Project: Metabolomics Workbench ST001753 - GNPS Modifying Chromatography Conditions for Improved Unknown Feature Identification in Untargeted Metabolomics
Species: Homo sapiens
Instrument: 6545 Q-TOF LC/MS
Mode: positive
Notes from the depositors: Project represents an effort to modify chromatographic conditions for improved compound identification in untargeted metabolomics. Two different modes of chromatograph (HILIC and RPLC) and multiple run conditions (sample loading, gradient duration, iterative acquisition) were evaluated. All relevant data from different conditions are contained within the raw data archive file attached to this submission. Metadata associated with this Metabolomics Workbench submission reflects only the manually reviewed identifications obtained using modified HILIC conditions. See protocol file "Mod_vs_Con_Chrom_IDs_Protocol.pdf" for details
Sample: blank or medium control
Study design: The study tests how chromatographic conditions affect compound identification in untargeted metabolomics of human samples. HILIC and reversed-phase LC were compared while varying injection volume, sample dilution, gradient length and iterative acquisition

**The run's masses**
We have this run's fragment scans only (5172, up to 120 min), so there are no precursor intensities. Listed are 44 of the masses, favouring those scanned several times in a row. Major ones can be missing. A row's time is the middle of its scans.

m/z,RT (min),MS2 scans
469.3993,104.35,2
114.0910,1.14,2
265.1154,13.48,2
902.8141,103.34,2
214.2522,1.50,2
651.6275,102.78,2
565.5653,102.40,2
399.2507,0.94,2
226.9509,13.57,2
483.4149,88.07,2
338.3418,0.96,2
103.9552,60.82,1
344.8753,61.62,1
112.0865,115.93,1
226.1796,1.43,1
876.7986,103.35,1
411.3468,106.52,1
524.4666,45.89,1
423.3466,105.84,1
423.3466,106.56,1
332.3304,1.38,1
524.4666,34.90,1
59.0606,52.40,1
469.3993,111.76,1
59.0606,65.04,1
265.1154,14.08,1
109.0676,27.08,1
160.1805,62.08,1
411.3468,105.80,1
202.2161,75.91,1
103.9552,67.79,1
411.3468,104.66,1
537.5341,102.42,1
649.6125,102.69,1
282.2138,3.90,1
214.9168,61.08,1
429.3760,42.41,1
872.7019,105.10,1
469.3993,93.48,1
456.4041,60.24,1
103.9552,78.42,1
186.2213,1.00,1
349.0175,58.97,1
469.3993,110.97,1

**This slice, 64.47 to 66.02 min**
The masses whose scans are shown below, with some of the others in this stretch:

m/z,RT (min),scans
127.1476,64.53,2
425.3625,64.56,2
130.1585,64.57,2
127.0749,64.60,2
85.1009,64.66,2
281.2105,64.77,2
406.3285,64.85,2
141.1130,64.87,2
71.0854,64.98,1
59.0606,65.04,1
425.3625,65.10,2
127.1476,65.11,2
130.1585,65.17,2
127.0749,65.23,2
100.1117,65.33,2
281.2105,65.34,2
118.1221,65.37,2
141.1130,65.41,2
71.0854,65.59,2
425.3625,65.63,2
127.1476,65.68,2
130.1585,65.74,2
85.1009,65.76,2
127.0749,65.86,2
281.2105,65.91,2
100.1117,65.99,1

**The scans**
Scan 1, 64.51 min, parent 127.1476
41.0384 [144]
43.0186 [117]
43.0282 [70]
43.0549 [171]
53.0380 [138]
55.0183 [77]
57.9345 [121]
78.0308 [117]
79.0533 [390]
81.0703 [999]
Ion formula C9H19+; adduct and structure open. Some main peaks are unassigned, so the spectrum may be mixed.

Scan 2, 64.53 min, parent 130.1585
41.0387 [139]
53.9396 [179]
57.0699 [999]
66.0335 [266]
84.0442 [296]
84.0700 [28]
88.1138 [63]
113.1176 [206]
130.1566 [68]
Ion formula C8H20N+; adduct and structure open.
Peaks: 41.0387 C3H5+; 57.0699 C4H9+

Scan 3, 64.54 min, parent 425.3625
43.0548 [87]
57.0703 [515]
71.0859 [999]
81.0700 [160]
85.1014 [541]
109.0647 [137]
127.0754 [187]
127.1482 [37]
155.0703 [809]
Neutral formula C26H48O4 ([M+H]+); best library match DINCH, SMILES CC(C)CCCCCCOC(=O)C1CCCCC1C(=O)OCCCCCCC(C)C.
Peaks: 57.0703 C4H9+ (*CC(C)C); 71.0859 C5H11+ (*CCC(C)C); 81.0700 C6H9+; 85.1014 C6H13+ (*CCCC(C)C); 109.0647 C7H9O+; 127.0754 C7H11O2+; 127.1482 C9H19+ (*CCCCCCC(C)C); 155.0703 C8H11O3+

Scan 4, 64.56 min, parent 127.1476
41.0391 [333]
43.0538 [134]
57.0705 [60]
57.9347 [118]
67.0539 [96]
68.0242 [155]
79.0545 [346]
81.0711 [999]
Ion formula C9H19+; adduct and structure open. Some main peaks are unassigned, so the spectrum may be mixed.

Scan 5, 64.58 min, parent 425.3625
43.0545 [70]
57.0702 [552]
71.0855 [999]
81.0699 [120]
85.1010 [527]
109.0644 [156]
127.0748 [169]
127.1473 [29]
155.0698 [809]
Neutral formula C26H48O4 ([M+H]+); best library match DINCH, SMILES CC(C)CCCCCCOC(=O)C1CCCCC1C(=O)OCCCCCCC(C)C.
Peaks: 57.0702 C4H9+ (*CC(C)C); 71.0855 C5H11+ (*CCC(C)C); 81.0699 C6H9+; 85.1010 C6H13+ (*CCCC(C)C); 109.0644 C7H9O+; 127.0748 C7H11O2+; 127.1473 C9H19+ (*CCCCCCC(C)C); 155.0698 C8H11O3+

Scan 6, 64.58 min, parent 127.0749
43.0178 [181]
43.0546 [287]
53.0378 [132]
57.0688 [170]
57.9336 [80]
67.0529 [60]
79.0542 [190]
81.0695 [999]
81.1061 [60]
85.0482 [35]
Ion formula C7H11O2+; adduct and structure open.
Peaks: 43.0178 C2H3O+; 43.0546 C3H7+; 53.0378 C4H5+; 57.0688 C4H9+; 79.0542 C6H7+; 81.0695 C6H9+

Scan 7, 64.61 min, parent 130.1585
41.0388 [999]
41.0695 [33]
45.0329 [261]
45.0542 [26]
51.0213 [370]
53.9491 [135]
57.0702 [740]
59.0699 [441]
Ion formula C8H20N+; adduct and structure open.
Peaks: 41.0388 C3H5+; 57.0702 C4H9+

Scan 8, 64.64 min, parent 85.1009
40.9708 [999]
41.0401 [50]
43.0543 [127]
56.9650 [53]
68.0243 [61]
Ion formula C6H13+; adduct and structure open. Some main peaks are unassigned, so the spectrum may be mixed.

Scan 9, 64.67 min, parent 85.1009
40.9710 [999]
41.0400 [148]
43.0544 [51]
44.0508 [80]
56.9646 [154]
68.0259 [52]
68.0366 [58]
Ion formula C6H13+; adduct and structure open. Some main peaks are unassigned, so the spectrum may be mixed.

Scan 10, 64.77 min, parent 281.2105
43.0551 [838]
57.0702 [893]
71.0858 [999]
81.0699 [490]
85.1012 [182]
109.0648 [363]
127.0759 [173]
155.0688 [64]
Ion formula C17H29O3+; adduct and structure open.
Peaks: 43.0551 C3H7+; 57.0702 C4H9+; 71.0858 C5H11+; 81.0699 C6H9+; 85.1012 C6H13+; 109.0648 C7H9O+; 127.0759 C7H11O2+

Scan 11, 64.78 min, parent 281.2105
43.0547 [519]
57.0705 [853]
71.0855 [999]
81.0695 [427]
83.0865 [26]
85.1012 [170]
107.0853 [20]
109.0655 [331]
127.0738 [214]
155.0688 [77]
Ion formula C17H29O3+; adduct and structure open.
Peaks: 43.0547 C3H7+; 57.0705 C4H9+; 71.0855 C5H11+; 81.0695 C6H9+; 85.1012 C6H13+; 109.0655 C7H9O+

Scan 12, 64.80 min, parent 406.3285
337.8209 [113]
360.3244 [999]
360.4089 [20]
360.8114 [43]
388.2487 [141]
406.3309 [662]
Ion C23H45NNaO3+, likely [M+Na]+ of C23H45NO3; structure open. This ion alone may not settle the call.
Peaks: 360.3244 C22H43NNaO+; 406.3309 C23H45NNaO3+ precursor

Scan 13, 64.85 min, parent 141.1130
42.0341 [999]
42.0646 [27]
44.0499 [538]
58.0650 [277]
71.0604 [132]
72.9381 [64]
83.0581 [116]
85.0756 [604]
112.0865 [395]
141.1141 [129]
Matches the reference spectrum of Methenamine. Formula C6H12N4, ion [M+H]+, structure C1N2CN3CN1CN(C2)C3.
Peaks: 42.0341 C2H4N+; 44.0499 C2H6N+; 58.0650 C3H8N+; 71.0604 C3H7N2+; 85.0756 C4H9N2+; 112.0865 C5H10N3+; 141.1141 C6H13N4+ precursor

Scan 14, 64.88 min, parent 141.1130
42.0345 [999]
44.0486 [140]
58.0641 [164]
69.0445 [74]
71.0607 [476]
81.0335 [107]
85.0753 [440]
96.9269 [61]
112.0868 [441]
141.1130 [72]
Level 2: Methenamine | C6H12N4 | [M+H]+ | C1N2CN3CN1CN(C2)C3.
Peaks: 42.0345 C2H4N+; 44.0486 C2H6N+; 58.0641 C3H8N+; 69.0445 C3H5N2+; 71.0607 C3H7N2+; 85.0753 C4H9N2+; 112.0868 C5H10N3+; 141.1130 C6H13N4+ precursor

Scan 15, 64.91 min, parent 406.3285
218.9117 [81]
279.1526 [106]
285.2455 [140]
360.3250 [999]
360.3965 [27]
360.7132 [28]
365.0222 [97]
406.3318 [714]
Ion C23H45NNaO3+, likely [M+Na]+ of C23H45NO3; structure open. This ion alone may not settle the call.
Peaks: 360.3250 C22H43NNaO+; 406.3318 C23H45NNaO3+ precursor

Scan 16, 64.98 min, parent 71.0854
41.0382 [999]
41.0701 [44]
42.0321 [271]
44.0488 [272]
Ion formula C5H11+; adduct and structure open.
Peaks: 41.0382 C3H5+

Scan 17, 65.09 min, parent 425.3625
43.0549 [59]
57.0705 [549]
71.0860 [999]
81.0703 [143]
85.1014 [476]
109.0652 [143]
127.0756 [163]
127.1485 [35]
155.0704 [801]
[M+H]+ of DINCH (C26H48O4); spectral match. C1CCCC(C(=O)OCCCCCCC(C)C)C1C(=O)OCCCCCCC(C)C.
Peaks: 57.0705 C4H9+ (*CC(C)C); 71.0860 C5H11+ (*CCC(C)C); 81.0703 C6H9+; 85.1014 C6H13+ (*CCCC(C)C); 109.0652 C7H9O+; 127.0756 C7H11O2+; 127.1485 C9H19+ (*CCCCCCC(C)C); 155.0704 C8H11O3+

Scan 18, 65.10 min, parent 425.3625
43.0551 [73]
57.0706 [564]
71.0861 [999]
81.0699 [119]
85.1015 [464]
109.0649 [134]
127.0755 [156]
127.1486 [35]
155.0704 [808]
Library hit: DINCH; C26H48O4; [M+H]+; CC(C)CCCCCCOC(=O)C1CCCCC1C(=O)OCCCCCCC(C)C.
Peaks: 57.0706 C4H9+ (*CC(C)C); 71.0861 C5H11+ (*CCC(C)C); 81.0699 C6H9+; 85.1015 C6H13+ (*CCCC(C)C); 109.0649 C7H9O+; 127.0755 C7H11O2+; 127.1486 C9H19+ (*CCCCCCC(C)C); 155.0704 C8H11O3+

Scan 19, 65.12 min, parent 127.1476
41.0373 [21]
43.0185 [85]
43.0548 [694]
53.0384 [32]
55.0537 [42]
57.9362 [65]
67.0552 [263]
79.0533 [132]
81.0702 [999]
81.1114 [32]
Ion formula C9H19+; adduct and structure open. Some main peaks are unassigned, so the spectrum may be mixed.

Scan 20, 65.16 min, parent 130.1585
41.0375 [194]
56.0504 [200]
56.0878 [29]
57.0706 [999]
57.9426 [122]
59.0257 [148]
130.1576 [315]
Ion formula C8H20N+; adduct and structure open. Class: Organonitrogen compounds.
Peaks: 41.0375 C3H5+; 57.0706 C4H9+; 130.1576 C8H20N+ precursor

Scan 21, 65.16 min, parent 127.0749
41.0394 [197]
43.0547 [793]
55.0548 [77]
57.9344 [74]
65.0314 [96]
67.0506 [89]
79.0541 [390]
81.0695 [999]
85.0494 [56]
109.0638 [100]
Ion formula C7H11O2+; adduct and structure open.
Peaks: 41.0394 C3H5+; 43.0547 C3H7+; 55.0548 C4H7+; 79.0541 C6H7+; 81.0695 C6H9+; 109.0638 C7H9O+

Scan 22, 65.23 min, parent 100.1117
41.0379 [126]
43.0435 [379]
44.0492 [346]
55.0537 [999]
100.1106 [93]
Ion C6H14N+, likely [M+H]+ of C6H13N; structure open.
Peaks: 41.0379 C3H5+; 44.0492 C2H6N+; 55.0537 C4H7+
Candidates for C6H13N [M+H]+, with the chance of each: Hexamethyleneimine, C1CCCNCC1: 0.32; other: 0.68

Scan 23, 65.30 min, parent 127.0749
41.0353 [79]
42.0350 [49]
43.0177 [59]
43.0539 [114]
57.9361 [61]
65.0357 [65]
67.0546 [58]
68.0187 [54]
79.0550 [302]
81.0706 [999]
Ion C7H11O2+, likely [M+H]+ of C7H10O2; structure open.
Peaks: 43.0177 C2H3O+; 43.0539 C3H7+; 67.0546 C5H7+; 79.0550 C6H7+; 81.0706 C6H9+

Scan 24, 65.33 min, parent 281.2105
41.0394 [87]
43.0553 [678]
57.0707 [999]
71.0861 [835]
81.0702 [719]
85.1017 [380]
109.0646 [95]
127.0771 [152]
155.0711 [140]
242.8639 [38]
Ion formula C17H29O3+; adduct and structure open.
Peaks: 41.0394 C3H5+; 43.0553 C3H7+; 57.0707 C4H9+; 71.0861 C5H11+; 81.0702 C6H9+; 85.1017 C6H13+; 109.0646 C7H9O+; 155.0711 C8H11O3+

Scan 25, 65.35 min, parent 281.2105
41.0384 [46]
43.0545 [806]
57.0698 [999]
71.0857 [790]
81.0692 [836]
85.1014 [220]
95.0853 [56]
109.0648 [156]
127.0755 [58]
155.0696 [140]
Ion formula C17H29O3+; adduct and structure open.
Peaks: 41.0384 C3H5+; 43.0545 C3H7+; 57.0698 C4H9+; 71.0857 C5H11+; 81.0692 C6H9+; 85.1014 C6H13+; 95.0853 C7H11+; 109.0648 C7H9O+; 127.0755 C7H11O2+; 155.0696 C8H11O3+

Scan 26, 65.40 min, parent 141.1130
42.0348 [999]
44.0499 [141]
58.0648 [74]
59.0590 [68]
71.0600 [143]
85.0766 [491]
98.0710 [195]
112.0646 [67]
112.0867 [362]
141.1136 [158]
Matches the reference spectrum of Methenamine. Formula C6H12N4, ion [M+H]+, structure C1N2CN3CN1CN(C2)C3. Regioisomers cannot be ruled out by MS2.
Peaks: 42.0348 C2H4N+; 44.0499 C2H6N+; 58.0648 C3H8N+; 71.0600 C3H7N2+; 85.0766 C4H9N2+; 98.0710 C4H8N3+; 112.0867 C5H10N3+; 141.1136 C6H13N4+ precursor

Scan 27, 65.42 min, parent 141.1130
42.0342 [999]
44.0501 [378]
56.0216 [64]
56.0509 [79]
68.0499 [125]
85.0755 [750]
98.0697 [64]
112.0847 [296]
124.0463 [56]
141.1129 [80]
Methenamine, C6H12N4, [M+H]+, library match (level 2). SMILES C1N2CN3CN(C2)CN1C3.
Peaks: 42.0342 C2H4N+; 44.0501 C2H6N+; 85.0755 C4H9N2+; 141.1129 C6H13N4+ precursor

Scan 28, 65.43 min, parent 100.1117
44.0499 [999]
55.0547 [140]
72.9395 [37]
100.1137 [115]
Ion C6H14N+, likely [M+H]+ of C6H13N; structure open.
Peaks: 44.0499 C2H6N+; 55.0547 C4H7+
Candidates for C6H13N [M+H]+, with the chance of each: Cyclohexylamine, NC1CCCCC1: 0.10; 2-ethyl-3-methylcyclopropan-1-amine, CCC1C(C)C1N: 0.08; 2,4-dimethylcyclobutan-1-amine, CC1CC(C)C1N: 0.08; 1,2-dimethylcyclobutan-1-amine, CC1CCC1(C)N: 0.07; Hexamethyleneimine, C1CCCNCC1: 0.07; other: 0.60

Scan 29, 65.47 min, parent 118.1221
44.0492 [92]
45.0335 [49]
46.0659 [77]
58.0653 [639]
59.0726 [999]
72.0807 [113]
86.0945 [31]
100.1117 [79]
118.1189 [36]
Likely N,N-Diethylethanolamine, CCN(CC)CCO (C6H15NO, [M+H]+). Class: Organonitrogen compounds.
Peaks: 44.0492 C2H6N+; 45.0335 C2H5O+; 46.0659 C2H8N+; 58.0653 C3H8N+; 72.0807 C4H10N+; 100.1117 C6H14N+
Candidates for C6H15NO [M+H]+, with the chance of each: N,N-Diethylethanolamine, CCN(CC)CCO: 0.84; other: 0.16

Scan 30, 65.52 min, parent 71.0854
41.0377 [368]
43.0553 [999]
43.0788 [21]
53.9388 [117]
Ion formula C5H11+; adduct and structure open.
Peaks: 41.0377 C3H5+; 43.0553 C3H7+

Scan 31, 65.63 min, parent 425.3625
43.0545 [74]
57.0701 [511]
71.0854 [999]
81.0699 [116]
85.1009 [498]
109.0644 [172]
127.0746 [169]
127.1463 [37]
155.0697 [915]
DINCH, C26H48O4, [M+H]+, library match (level 2). SMILES CC(C)CCCCCCOC(=O)C1CCCCC1C(=O)OCCCCCCC(C)C.
Peaks: 57.0701 C4H9+ (*CC(C)C); 71.0854 C5H11+ (*CCC(C)C); 81.0699 C6H9+; 85.1009 C6H13+ (*CCCC(C)C); 109.0644 C7H9O+; 127.0746 C7H11O2+; 155.0697 C8H11O3+

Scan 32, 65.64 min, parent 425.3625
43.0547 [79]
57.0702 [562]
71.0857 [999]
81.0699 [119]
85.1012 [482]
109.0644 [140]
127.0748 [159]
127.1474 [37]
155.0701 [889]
Putatively DINCH (C26H48O4, [M+H]+): CC(C)CCCCCCOC(=O)C1CCCCC1C(=O)OCCCCCCC(C)C.
Peaks: 57.0702 C4H9+ (*CC(C)C); 71.0857 C5H11+ (*CCC(C)C); 81.0699 C6H9+; 85.1012 C6H13+ (*CCCC(C)C); 109.0644 C7H9O+; 127.0748 C7H11O2+; 127.1474 C9H19+ (*CCCCCCC(C)C); 155.0701 C8H11O3+

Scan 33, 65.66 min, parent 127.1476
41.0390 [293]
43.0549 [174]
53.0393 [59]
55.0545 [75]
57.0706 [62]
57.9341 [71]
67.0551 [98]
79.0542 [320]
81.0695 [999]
Ion formula C9H19+; adduct and structure open. Some main peaks are unassigned, so the spectrum may be mixed.

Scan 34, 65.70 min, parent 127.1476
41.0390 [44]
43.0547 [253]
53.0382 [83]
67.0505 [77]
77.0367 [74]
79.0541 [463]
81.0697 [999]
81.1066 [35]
Ion formula C9H19+; adduct and structure open. Some main peaks are unassigned, so the spectrum may be mixed.

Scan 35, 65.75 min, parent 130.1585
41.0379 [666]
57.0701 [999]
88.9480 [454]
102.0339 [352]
Ion formula C8H20N+; adduct and structure open.
Peaks: 41.0379 C3H5+; 57.0701 C4H9+

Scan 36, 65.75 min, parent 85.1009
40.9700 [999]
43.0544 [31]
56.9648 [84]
Ion formula C6H13+; adduct and structure open. Some main peaks are unassigned, so the spectrum may be mixed.

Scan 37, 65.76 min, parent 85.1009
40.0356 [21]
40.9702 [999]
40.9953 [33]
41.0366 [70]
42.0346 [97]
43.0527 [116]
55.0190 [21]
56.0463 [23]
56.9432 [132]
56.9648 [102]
Best ion formula, uncertain: C6H13+. Possibly formed in the source. Some main peaks are unassigned, so the spectrum may be mixed.

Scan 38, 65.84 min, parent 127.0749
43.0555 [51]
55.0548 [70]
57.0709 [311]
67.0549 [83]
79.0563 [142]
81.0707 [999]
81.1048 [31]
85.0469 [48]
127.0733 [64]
Ion C7H11O2+, likely [M+H]+ of C7H10O2; structure open.
Peaks: 55.0548 C4H7+; 57.0709 C4H9+; 67.0549 C5H7+; 81.0707 C6H9+

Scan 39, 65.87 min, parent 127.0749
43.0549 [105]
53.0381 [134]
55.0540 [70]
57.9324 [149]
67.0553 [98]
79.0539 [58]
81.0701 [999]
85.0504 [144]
Ion C7H11O2+, likely [M+H]+ of C7H10O2; structure open.
Peaks: 43.0549 C3H7+; 53.0381 C4H5+; 55.0540 C4H7+; 67.0553 C5H7+; 79.0539 C6H7+; 81.0701 C6H9+

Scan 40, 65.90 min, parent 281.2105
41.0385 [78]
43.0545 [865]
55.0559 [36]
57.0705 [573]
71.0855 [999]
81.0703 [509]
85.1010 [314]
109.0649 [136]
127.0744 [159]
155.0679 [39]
Ion formula C17H29O3+; adduct and structure open.
Peaks: 41.0385 C3H5+; 43.0545 C3H7+; 57.0705 C4H9+; 71.0855 C5H11+; 81.0703 C6H9+; 85.1010 C6H13+; 109.0649 C7H9O+; 127.0744 C7H11O2+

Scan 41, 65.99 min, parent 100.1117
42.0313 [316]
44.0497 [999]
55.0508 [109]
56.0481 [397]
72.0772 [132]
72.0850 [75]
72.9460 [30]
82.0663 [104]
Ion formula C6H14N+; adduct and structure open. This scan alone may not settle the call.

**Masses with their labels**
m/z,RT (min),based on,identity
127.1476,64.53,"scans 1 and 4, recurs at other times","probably C9H19+ (the spectrum may be mixed) (perhaps background, or a peak's tail)"
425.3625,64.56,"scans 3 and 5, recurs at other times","putatively DINCH, C26H48O4 [M+H]+, usually a lab contaminant (perhaps background, or a peak's tail)"
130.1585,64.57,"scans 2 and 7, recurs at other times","C8H20N+ (perhaps background, or a peak's tail)"
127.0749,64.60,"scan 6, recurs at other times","C7H11O2+ (perhaps background, or a peak's tail)"
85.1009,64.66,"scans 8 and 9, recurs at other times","probably C6H13+ (the spectrum may be mixed) (perhaps background, or a peak's tail)"
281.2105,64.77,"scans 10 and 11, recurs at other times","C17H29O3+ (perhaps background, or a peak's tail)"
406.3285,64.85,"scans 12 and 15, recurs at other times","probably C23H45NO3 [M+Na]+ (perhaps background, or a peak's tail)"
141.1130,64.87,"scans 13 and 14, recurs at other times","putatively Methenamine, C6H12N4 [M+H]+, usually a lab contaminant (perhaps background, or a peak's tail)"
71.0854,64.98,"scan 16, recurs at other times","C5H11+ (perhaps background, or a peak's tail)"
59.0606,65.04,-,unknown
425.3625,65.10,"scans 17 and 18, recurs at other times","putatively DINCH, C26H48O4 [M+H]+, usually a lab contaminant (perhaps background, or a peak's tail)"
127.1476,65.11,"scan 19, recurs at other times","probably C9H19+ (the spectrum may be mixed) (perhaps background, or a peak's tail)"
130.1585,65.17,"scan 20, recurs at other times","C8H20N+ (perhaps background, or a peak's tail)"
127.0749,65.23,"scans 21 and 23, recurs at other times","probably C7H10O2 [M+H]+ (perhaps background, or a peak's tail)"
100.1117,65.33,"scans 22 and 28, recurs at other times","probably C6H13N [M+H]+ (perhaps background, or a peak's tail)"
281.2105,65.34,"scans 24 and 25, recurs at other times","C17H29O3+ (perhaps background, or a peak's tail)"
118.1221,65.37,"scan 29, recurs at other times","likely N,N-Diethylethanolamine, C6H15NO [M+H]+, usually a lab contaminant (perhaps background, or a peak's tail)"
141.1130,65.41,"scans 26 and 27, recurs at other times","putatively Methenamine, C6H12N4 [M+H]+, usually a lab contaminant (perhaps background, or a peak's tail)"
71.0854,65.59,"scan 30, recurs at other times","C5H11+ (perhaps background, or a peak's tail)"
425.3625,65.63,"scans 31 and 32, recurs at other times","putatively DINCH, C26H48O4 [M+H]+, usually a lab contaminant (perhaps background, or a peak's tail)"
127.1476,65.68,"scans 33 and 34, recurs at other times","probably C9H19+ (the spectrum may be mixed) (perhaps background, or a peak's tail)"
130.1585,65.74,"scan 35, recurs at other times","C8H20N+ (perhaps background, or a peak's tail)"
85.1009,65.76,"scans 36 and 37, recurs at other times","probably C6H13+ (the spectrum may be mixed) (perhaps background, or a peak's tail)"
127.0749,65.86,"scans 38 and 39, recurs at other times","probably C7H10O2 [M+H]+ (perhaps background, or a peak's tail)"
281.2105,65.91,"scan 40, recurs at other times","C17H29O3+ (perhaps background, or a peak's tail)"
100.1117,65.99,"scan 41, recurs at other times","probably C6H14N+ (perhaps background, or a peak's tail)"